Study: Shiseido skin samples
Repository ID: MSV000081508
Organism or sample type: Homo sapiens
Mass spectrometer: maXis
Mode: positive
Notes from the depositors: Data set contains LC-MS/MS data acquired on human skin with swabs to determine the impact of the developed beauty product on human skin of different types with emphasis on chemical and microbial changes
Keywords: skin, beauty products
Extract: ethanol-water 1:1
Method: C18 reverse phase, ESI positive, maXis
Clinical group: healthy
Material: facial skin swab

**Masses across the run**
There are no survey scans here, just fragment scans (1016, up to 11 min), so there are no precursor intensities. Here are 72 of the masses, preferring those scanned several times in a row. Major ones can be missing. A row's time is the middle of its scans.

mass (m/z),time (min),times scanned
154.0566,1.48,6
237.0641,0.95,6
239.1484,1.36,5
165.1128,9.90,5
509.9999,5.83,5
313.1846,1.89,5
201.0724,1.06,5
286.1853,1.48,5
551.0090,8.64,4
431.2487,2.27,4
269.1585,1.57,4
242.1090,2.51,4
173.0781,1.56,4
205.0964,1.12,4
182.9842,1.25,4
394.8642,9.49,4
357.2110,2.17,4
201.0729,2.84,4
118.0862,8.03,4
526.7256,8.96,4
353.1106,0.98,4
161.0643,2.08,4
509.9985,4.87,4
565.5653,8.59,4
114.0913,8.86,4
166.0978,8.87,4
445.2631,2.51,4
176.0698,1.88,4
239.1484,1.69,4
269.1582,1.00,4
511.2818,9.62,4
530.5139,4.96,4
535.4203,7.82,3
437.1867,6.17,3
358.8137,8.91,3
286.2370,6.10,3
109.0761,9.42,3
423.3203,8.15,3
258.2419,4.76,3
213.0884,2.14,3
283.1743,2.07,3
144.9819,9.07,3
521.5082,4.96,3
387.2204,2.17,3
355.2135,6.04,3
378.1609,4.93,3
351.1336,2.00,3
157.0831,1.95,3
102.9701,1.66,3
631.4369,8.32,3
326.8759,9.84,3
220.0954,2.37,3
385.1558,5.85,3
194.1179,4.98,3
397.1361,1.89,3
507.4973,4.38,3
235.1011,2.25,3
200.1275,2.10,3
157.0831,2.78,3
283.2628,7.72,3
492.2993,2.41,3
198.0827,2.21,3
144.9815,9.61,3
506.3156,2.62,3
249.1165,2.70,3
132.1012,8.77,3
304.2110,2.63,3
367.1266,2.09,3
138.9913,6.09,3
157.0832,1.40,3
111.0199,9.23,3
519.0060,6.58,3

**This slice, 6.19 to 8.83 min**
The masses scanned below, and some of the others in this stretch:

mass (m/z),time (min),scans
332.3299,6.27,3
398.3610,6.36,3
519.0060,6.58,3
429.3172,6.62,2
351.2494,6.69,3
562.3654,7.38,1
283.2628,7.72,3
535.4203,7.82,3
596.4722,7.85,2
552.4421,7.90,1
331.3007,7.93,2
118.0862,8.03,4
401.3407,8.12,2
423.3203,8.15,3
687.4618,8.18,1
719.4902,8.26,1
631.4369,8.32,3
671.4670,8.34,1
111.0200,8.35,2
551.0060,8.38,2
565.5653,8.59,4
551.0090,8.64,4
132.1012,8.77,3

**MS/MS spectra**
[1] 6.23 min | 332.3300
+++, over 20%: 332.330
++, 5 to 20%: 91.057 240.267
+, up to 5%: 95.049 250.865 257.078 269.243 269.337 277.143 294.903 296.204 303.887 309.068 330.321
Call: Tentatively Benzyl-dimethyl-tetradecylammonium, CCCCCCCCCCCCCC[N+](C)(C)Cc1ccccc1 or a related isomer (C23H42N, [M]+).

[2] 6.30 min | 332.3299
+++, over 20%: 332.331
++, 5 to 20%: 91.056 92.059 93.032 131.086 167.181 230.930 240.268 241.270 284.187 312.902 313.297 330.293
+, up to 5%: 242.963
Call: Benzyl-dimethyl-tetradecylammonium, CCCCCCCCCCCCCC[N+](C)(C)Cc1ccccc1 or a close isomer (C23H42N, [M]+).

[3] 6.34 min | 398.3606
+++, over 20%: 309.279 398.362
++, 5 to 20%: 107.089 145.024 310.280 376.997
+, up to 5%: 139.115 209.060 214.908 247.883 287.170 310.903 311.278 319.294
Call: Tentative composition C24H48NO3+. A better scan would help confirm this. Confidence 0.79.
Peak formulas, by exact mass: m/z 398.362 precursor; m/z 309.279 C20H37O2+ (loss of C4H11NO)

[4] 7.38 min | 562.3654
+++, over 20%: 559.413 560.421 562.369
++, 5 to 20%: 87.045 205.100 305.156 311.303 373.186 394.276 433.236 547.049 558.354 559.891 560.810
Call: Fragments with one fitting formula: 87.045 C4H7O2+.

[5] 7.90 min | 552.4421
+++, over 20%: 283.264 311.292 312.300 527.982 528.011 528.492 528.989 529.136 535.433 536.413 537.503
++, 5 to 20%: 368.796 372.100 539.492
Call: Tentative composition C29H62NO8+. A better scan would help confirm this. Some main peaks are unassigned, so the spectrum may be mixed.

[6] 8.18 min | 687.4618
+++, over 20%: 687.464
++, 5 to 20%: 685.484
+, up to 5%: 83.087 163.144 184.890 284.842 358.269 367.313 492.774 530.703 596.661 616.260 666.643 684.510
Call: Fragments with one fitting formula: 83.087 C6H11+.

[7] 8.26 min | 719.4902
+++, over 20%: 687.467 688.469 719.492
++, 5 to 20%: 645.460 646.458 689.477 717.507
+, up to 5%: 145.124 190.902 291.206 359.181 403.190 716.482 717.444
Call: Mass differences fit CH4O to 687.467. Fragments with one fitting formula: 145.124 C8H17O2+.

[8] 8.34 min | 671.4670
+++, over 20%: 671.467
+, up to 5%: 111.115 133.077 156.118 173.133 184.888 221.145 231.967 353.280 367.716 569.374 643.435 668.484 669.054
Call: Mass differences fit C2H4 to 643.435. Fragments with one fitting formula: 111.115 C8H15+.

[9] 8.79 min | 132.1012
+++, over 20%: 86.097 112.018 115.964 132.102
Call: Ion C6H14NO2+, likely [M+H]+ of C6H13NO2; structure open. Confidence 0.90. Class: Carboxylic acids and derivatives.
Peak formulas, by exact mass: m/z 132.102 precursor; m/z 86.097 C5H12N+ (loss of CH2O2)

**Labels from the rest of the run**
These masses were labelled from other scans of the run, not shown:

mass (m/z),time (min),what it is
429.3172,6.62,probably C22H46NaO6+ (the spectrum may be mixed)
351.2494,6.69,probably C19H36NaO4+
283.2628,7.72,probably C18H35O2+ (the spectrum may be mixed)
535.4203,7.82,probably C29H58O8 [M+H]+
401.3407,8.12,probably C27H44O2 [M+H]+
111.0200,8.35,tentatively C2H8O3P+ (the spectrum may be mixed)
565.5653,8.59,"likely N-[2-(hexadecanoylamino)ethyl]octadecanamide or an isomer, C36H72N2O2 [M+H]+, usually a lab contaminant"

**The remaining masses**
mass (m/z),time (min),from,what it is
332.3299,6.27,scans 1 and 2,"likely Benzyl-dimethyl-tetradecylammonium or an isomer, C23H42N [M]+, usually a lab contaminant"
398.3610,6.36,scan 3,tentatively C24H48NO3+
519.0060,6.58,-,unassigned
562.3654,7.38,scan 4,unassigned
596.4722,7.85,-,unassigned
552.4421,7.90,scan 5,tentatively C29H62NO8+ (the spectrum may be mixed)
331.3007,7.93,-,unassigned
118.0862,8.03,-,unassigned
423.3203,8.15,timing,probably [M+Na]+ of the molecule that gives 401.3407 (C27H44O2)
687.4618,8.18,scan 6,unassigned
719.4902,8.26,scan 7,unassigned
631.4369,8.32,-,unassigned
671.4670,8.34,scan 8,unassigned
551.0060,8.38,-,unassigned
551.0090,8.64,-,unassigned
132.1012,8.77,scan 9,probably C6H13NO2 [M+H]+

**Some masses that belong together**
- At 8.12 min, 2 masses probably come from one molecule, C27H44O2: 401.3407 [M+H]+ and 423.3203 [M+Na]+.